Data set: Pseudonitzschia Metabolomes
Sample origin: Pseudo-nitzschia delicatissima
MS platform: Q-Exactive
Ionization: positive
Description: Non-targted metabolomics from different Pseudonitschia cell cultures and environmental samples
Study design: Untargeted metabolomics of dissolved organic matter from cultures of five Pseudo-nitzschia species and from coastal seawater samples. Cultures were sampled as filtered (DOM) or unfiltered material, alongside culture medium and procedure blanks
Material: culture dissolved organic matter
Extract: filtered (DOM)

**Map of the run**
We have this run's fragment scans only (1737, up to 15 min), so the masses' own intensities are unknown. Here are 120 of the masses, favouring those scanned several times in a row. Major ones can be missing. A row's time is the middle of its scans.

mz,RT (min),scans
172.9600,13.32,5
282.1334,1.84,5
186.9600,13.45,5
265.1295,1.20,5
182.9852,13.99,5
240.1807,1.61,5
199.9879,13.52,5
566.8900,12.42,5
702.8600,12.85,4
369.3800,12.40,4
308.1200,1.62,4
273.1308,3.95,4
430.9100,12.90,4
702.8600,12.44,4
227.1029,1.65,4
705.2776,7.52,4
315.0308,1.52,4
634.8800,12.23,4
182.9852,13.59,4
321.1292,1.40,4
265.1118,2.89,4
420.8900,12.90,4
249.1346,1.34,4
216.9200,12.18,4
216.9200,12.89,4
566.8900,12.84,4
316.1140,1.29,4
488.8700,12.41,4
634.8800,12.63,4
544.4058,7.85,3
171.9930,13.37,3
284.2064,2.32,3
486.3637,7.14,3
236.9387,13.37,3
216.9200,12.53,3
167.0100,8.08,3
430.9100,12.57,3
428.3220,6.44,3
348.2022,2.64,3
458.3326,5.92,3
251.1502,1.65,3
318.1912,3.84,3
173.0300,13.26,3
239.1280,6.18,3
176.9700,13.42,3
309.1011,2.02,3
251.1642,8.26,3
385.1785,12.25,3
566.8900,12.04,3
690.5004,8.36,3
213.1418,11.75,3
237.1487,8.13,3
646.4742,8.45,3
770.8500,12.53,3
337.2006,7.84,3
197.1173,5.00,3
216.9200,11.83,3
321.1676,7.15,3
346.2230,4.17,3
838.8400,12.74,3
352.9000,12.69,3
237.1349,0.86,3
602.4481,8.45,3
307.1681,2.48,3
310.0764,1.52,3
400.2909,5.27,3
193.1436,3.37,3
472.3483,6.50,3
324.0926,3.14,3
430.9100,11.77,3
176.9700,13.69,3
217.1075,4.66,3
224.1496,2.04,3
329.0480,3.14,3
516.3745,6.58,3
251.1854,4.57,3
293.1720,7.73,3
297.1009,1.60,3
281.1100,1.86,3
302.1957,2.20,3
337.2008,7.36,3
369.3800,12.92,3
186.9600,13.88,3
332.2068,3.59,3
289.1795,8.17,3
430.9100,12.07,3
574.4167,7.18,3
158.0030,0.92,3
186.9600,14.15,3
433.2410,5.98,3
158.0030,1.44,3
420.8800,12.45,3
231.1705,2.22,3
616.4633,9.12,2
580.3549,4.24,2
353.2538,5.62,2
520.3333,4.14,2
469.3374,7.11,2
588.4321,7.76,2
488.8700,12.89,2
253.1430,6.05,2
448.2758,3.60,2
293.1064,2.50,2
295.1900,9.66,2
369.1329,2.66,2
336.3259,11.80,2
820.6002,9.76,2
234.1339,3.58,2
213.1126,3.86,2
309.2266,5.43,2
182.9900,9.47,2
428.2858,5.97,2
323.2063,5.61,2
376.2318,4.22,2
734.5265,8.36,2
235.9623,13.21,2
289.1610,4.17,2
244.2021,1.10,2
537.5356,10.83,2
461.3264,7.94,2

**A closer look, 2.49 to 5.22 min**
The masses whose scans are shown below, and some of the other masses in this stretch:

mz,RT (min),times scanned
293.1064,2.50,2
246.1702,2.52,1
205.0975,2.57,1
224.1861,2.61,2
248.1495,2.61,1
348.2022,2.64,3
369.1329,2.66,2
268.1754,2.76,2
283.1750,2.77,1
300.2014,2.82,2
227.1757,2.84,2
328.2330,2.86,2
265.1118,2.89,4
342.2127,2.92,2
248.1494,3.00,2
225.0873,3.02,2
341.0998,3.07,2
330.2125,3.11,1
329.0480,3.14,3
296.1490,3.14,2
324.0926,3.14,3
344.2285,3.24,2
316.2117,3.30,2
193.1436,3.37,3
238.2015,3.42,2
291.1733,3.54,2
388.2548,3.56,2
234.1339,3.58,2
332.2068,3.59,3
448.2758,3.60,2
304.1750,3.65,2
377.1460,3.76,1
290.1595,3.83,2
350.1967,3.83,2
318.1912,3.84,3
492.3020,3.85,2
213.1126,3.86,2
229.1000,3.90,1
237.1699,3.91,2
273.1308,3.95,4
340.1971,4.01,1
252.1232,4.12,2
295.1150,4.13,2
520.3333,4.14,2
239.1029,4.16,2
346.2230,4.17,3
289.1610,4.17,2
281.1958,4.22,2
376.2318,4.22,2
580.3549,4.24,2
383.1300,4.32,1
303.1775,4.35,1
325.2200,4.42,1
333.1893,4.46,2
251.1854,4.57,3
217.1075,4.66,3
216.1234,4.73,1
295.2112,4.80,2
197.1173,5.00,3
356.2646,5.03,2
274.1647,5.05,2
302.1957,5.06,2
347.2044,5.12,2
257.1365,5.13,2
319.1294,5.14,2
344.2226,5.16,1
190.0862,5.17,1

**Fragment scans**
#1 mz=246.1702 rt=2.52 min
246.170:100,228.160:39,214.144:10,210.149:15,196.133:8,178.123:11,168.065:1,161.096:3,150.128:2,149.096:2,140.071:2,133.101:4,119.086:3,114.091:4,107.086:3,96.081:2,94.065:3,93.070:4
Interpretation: The ion is C12H24NO4+. Confidence 0.99.
Annotated peaks:
246.170 C12H24NO4+ (precursor)
228.160 C12H22NO3+
214.144 C11H20NO3+
210.149 C12H20NO2+
196.133 C11H18NO2+
178.123 C11H16NO+
161.096 C11H13O+
150.128 C10H16N+
149.096 C10H13O+
133.101 C10H13+
119.086 C9H11+
114.091 C6H12NO+
107.086 C8H11+
96.081 C6H10N+
94.065 C6H8N+
93.070 C7H9+

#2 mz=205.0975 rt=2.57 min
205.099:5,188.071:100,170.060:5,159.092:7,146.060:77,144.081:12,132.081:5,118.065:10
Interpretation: Level 2: Tryptophan | C11H12N2O2 | [M+H]+ | NC(Cc1c[nH]c2ccccc12)C(=O)O Ambiguous: O=C(O)CNCc1c[nH]c2ccccc12 fits too. Belongs to Organoheterocyclic compounds > Indoles and derivatives.
Annotated peaks:
205.099 C11H13N2O2+ (precursor)
188.071 C11H10NO2+
170.060 C11H8NO+
159.092 C10H11N2+
146.060 C9H8NO+
144.081 C10H10N+
132.081 C9H10N+
118.065 C8H8N+

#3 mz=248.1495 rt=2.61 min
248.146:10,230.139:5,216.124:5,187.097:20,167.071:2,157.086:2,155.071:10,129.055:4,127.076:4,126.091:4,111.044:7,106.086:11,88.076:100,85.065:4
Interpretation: Ion C11H22NO5+, likely [M+H]+ of C11H21NO5; structure open. Confidence 0.76.
Ranked candidates for C11H21NO5 [M+H]+:
19% O=C(O)CCCCCC(=O)OCCNCCO (in silico)
7% 7-[bis(2-hydroxyethyl)amino]-7-oxoheptanoic acid, O=C(O)CCCCCC(=O)N(CCO)CCO
74% something else
Annotated peaks:
230.139 C11H20NO4+
216.124 C10H18NO4+
187.097 C9H15O4+
155.071 C8H11O3+
127.076 C7H11O2+
111.044 C6H7O2+
106.086 C4H12NO2+
88.076 C4H10NO+

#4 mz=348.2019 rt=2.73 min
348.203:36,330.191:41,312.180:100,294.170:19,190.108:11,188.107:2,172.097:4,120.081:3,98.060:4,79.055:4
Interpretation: Ion C16H30NO7+, likely [M+H]+ of C16H29NO7; structure open. Confidence 0.93.
Annotated peaks:
348.203 C16H30NO7+ (precursor)
330.191 C16H28NO6+
312.180 C16H26NO5+
294.170 C16H24NO4+
190.108 C8H16NO4+

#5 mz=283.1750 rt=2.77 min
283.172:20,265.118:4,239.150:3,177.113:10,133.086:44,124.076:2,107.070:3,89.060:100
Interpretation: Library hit: Hexaethylene glycol; C12H26O7; [M+H]+; OCCOCCOCCOCCOCCOCCO. Compound class: Organic oxygen compounds / Organooxygen compounds.
Annotated peaks:
283.172 C12H27O7+ (precursor)
239.150 C10H23O6+
177.113 C8H17O4+ (*CCOCCOCCOCCO)
133.086 C6H13O3+ (*CCOCCOCCO)
89.060 C4H9O2+ (*CCOCCO)

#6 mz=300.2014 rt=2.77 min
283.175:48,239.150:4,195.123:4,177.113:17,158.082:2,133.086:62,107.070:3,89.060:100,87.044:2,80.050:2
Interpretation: Appears at about the same time as scan 5, and together they fit one molecule, C12H26O7, as [M+H]+ there and [M+NH4]+ here. Hexaethylene glycol, OCCOCCOCCOCCOCCOCCO; C12H26O7, [M+NH4]+. No standard was run. Confidence 0.95. Class: Organooxygen compounds.
Ranked candidates for C12H26O7 [M+NH4]+:
95% Hexaethylene glycol, OCCOCCOCCOCCOCCOCCO
5% something else
Annotated peaks:
283.175 C12H27O7+
239.150 C10H23O6+ (*OCCOCCOCCOCCOCCO)
133.086 C6H13O3+ (*CCOCCOCCO)
89.060 C4H9O2+ (*CCOCCO)

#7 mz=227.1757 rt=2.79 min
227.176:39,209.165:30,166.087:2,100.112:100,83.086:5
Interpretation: The ion is C12H23N2O2+. Confidence 1.00.
Annotated peaks:
227.176 C12H23N2O2+ (precursor)
209.165 C12H21N2O+
100.112 C6H14N+
83.086 C6H11+

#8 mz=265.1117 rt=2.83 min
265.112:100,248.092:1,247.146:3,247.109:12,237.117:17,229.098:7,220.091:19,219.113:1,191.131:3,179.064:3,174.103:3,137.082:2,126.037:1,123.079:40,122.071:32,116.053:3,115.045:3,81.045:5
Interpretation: The ion is C12H17N4OS+. Confidence 0.93.
Annotated peaks:
265.112 C12H17N4OS+ (precursor)
237.117 C11H17N4S+
220.091 C11H14N3S+
179.064 C9H11N2S+
174.103 C10H12N3+
137.082 C6H9N4+
123.079 C6H9N3+•
122.071 C6H8N3+
116.053 C5H10NS+
81.045 C4H5N2+

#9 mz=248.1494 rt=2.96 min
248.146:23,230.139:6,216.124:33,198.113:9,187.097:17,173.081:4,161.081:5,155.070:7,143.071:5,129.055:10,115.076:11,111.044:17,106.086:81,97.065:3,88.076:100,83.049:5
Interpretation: Ion C11H22NO5+, likely [M+H]+ of C11H21NO5; structure open. Confidence 1.00.
Ranked candidates for C11H21NO5 [M+H]+:
8% 7-[bis(2-hydroxyethyl)amino]-7-oxoheptanoic acid, O=C(O)CCCCCC(=O)N(CCO)CCO
6% O=C(O)CCCCCC(=O)OCCNCCO (in silico)
86% something else
Annotated peaks:
230.139 C11H20NO4+
216.124 C10H18NO4+
198.113 C10H16NO3+
187.097 C9H15O4+
173.081 C8H13O4+
161.081 C7H13O4+
155.070 C8H11O3+
143.071 C7H11O3+
129.055 C6H9O3+
115.076 C6H11O2+
111.044 C6H7O2+
106.086 C4H12NO2+
88.076 C4H10NO+
83.049 C5H7O+

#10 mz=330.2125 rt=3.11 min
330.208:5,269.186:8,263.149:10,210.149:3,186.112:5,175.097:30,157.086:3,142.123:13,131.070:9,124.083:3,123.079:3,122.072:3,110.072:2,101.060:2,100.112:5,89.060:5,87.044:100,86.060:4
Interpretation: Ion formula probably C13H32NO8+. Another ion of the same compound would help confirm this. Confidence 0.52.
Annotated peaks:
263.149 C12H23O6+
175.097 C8H15O4+
142.123 C8H16NO+
131.070 C6H11O3+
100.112 C6H14N+
89.060 C4H9O2+
87.044 C4H7O2+

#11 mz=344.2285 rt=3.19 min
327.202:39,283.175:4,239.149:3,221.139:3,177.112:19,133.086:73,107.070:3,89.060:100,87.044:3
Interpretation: heptaethylene glycol, OCCOCCOCCOCCOCCOCCOCCO; C14H30O8, [M+NH4]+. No standard was run. Confidence 0.96. Class: Organooxygen compounds.
Ranked candidates for C14H30O8 [M+NH4]+:
96% heptaethylene glycol, OCCOCCOCCOCCOCCOCCOCCO
4% something else
Annotated peaks:
327.202 C14H31O8+
177.112 C8H17O4+ (*CCOCCOCCOCCO)
133.086 C6H13O3+ (*CCOCCOCCO)
89.060 C4H9O2+ (*CCOCCO)

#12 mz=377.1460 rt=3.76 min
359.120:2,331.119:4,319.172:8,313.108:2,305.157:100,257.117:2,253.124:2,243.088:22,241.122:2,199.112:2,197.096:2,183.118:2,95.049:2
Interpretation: The ion is C17H21N4O6+.

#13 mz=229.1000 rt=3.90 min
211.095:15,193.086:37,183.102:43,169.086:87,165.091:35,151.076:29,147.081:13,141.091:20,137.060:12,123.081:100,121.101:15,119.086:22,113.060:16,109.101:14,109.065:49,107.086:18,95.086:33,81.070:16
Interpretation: Low-mass fragments fit 141.091 C8H13O2+, 123.081 C8H11O+, 121.101 C9H13+, 119.086 C9H11+, 113.060 C6H9O2+, 109.101 C8H13+, 109.065 C7H9O+, 107.086 C8H11+, 95.086 C7H11+, 81.070 C6H9+.

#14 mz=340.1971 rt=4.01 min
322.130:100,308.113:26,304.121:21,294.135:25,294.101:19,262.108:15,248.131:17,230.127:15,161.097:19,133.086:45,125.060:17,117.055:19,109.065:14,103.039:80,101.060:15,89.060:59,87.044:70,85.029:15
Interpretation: Low-mass fragments fit 133.086 C6H13O3+, 117.055 C5H9O3+, 109.065 C7H9O+, 103.039 C4H7O3+, 101.060 C5H9O2+, 89.060 C4H9O2+, 87.044 C4H7O2+, 85.029 C4H5O2+. Possible markers: 133.086 (polyethylene glycol unit), 89.060 (polyethylene glycol unit).

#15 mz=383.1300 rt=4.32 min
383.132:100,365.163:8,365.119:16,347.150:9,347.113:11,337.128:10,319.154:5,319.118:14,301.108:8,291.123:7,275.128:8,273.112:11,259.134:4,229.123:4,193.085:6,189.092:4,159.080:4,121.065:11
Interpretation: Neutral losses: H2O to 365.119. Low-mass fragments fit 121.065 C8H9O+.

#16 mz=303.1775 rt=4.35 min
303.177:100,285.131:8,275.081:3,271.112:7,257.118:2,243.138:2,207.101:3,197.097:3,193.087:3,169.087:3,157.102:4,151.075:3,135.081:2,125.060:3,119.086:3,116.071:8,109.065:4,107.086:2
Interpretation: The ion is C13H28NaO6+. Another ion of the same compound would help confirm this.

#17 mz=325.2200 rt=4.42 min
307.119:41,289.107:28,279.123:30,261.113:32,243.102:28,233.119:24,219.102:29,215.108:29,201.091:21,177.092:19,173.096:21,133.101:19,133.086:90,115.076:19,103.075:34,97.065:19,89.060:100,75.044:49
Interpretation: Low-mass fragments fit 133.101 C10H13+, 115.076 C6H11O2+, 97.065 C6H9O+, 89.060 C4H9O2+, 75.044 C3H7O2+. Possible markers: 89.060 (polyethylene glycol unit).

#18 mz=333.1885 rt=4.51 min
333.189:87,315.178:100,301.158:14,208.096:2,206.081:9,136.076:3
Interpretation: Ion C14H30NaO7+, likely [M+Na]+ of C14H30O7; structure open. Confidence 0.86. Class: Organooxygen compounds. Another ion of the same compound would help confirm this.
Annotated peaks:
333.189 C14H30NaO7+ (precursor)
315.178 C14H28NaO6+

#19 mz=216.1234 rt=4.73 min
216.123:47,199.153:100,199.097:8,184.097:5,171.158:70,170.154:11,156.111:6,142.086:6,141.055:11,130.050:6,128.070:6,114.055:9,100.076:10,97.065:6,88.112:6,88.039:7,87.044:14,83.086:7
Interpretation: The ion is C10H18NO4+. Another ion of the same compound would help confirm this. Much of the strong signal is not assigned to this ion.

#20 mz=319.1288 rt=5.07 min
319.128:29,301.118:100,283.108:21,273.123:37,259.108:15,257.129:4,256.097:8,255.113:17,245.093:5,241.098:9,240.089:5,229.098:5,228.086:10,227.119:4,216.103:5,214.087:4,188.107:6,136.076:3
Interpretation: Ion C16H19N2O5+, likely [M+H]+ of C16H18N2O5; structure open. Confidence 0.91.
Annotated peaks:
319.128 C16H19N2O5+ (precursor)
301.118 C16H17N2O4+
283.108 C16H15N2O3+
273.123 C15H17N2O3+
259.108 C14H15N2O3+
256.097 C15H14NO3+
255.113 C15H15N2O2+
245.093 C13H13N2O3+
241.098 C14H13N2O2+
229.098 C13H13N2O2+
228.086 C10H14NO5+
227.119 C14H15N2O+
216.103 C13H14NO2+
214.087 C13H12NO2+
188.107 C12H14NO+

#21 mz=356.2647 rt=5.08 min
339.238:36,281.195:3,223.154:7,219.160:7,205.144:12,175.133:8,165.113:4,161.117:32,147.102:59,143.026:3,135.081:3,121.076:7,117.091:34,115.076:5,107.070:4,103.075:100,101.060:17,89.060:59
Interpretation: Ion C16H38NO7+, likely [M+NH4]+ of C16H34O7; structure open. Confidence 0.98. Class: Organooxygen compounds.
Ranked candidates for C16H34O7 [M+NH4]+:
7% OCCCOCCCOCCCOCCCOCCOCCO (in silico)
4% CC(O)COC(C)COC(C)COC(C)COCCOCCO
89% something else
Annotated peaks:
339.238 C16H35O7+
223.154 C10H23O5+
175.133 C9H19O3+
165.113 C7H17O4+
161.117 C8H17O3+
147.102 C7H15O3+
117.091 C6H13O2+
115.076 C6H11O2+
103.075 C5H11O2+
101.060 C5H9O2+
89.060 C4H9O2+

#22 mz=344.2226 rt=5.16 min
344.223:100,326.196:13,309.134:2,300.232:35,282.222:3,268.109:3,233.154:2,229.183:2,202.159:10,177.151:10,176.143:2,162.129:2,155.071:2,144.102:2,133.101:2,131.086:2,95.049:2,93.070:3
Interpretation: The ion is C21H30NO3+. Confidence 1.00.
Annotated peaks:
344.223 C21H30NO3+ (precursor)
300.232 C20H30NO+
282.222 C20H28N+
233.154 C15H21O2+
202.159 C14H20N+
177.151 C12H19N+•
176.143 C12H18N+
162.129 C11H16N+
155.071 C8H11O3+
144.102 C7H14NO2+
133.101 C10H13+
131.086 C10H11+
95.049 C6H7O+
93.070 C7H9+

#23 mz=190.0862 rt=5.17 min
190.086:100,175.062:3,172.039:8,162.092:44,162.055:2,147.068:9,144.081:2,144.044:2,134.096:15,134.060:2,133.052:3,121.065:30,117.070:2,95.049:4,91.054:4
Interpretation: The ion is C11H12NO2+. Confidence 1.00.
Annotated peaks:
190.086 C11H12NO2+ (precursor)
162.092 C10H12NO+
147.068 C9H9NO+•
134.096 C9H12N+
121.065 C8H9O+
95.049 C6H7O+
91.054 C7H7+

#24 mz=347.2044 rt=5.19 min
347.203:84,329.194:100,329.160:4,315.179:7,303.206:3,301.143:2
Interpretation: Neutral losses: H2O to 329.194. Formula candidates: C21H31O2S+ 0.74. Assuming C21H31O2S+: fragments: 329.194 C21H29OS+, 315.179 C20H27OS+.

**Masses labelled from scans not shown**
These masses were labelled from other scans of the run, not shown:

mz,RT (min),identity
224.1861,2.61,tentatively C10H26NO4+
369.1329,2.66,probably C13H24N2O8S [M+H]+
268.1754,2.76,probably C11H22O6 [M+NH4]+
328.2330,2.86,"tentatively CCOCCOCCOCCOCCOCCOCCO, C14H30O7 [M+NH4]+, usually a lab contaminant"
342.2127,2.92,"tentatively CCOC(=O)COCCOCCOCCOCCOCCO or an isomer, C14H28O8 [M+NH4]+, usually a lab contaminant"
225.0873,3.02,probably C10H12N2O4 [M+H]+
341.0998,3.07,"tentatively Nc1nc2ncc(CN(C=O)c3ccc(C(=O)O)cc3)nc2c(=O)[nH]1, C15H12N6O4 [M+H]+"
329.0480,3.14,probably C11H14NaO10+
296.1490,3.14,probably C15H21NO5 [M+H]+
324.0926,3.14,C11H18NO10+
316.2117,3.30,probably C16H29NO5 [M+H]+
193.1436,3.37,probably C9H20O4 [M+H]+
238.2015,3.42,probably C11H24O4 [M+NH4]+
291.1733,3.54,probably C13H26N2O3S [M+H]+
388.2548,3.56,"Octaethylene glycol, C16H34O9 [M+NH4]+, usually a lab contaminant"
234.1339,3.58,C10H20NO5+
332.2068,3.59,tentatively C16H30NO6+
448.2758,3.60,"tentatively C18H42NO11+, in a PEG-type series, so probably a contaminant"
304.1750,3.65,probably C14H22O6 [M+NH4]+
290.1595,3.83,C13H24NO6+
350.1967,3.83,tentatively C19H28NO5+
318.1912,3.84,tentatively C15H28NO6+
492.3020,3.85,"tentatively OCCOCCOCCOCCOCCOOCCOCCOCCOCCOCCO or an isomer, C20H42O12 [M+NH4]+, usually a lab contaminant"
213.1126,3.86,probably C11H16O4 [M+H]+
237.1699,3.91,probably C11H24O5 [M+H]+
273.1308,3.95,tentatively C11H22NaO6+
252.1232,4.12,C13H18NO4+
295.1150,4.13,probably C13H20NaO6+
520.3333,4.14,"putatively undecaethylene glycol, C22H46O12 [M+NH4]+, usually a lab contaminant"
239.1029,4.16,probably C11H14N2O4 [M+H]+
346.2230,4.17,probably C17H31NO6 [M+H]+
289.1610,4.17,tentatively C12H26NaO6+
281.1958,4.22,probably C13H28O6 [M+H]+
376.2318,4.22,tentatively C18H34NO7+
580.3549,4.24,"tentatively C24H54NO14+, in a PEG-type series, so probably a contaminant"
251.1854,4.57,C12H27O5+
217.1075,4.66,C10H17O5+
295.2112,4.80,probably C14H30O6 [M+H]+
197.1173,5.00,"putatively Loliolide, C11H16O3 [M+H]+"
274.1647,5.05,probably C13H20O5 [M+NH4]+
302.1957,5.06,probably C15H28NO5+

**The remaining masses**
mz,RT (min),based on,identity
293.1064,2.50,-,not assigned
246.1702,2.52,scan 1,C12H24NO4+
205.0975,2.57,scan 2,"putatively Tryptophan or an isomer, C11H12N2O2 [M+H]+"
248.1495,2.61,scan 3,probably C11H21NO5 [M+H]+
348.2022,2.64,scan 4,probably C16H29NO7 [M+H]+
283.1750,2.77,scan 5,"putatively Hexaethylene glycol, C12H26O7 [M+H]+, usually a lab contaminant"
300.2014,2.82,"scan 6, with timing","probably [M+NH4]+ of the molecule that gives 283.1750 (putatively Hexaethylene glycol), usually a lab contaminant"
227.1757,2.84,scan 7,C12H23N2O2+
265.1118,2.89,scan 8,C12H17N4OS+
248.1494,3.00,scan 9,probably C11H21NO5 [M+H]+
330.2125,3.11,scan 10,tentatively C13H32NO8+
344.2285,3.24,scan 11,"heptaethylene glycol, C14H30O8 [M+NH4]+, usually a lab contaminant"
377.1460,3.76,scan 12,probably C17H21N4O6+
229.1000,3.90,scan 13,not assigned
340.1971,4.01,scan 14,not assigned
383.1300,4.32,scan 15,not assigned
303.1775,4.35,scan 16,probably C13H28NaO6+
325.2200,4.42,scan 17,not assigned
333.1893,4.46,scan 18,probably C14H30O7 [M+Na]+
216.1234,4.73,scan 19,probably C10H18NO4+ (the spectrum may be mixed)
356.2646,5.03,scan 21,probably C16H34O7 [M+NH4]+
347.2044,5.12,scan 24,not assigned
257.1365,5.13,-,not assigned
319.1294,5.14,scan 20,probably C16H18N2O5 [M+H]+
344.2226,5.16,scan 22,C21H30NO3+
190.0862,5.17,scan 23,C11H12NO2+

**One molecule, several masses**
- At 2.77 min, 2 masses probably come from one molecule, putatively Hexaethylene glycol (C12H26O7), usually a lab contaminant: 283.1750 [M+H]+ and 300.2014 [M+NH4]+.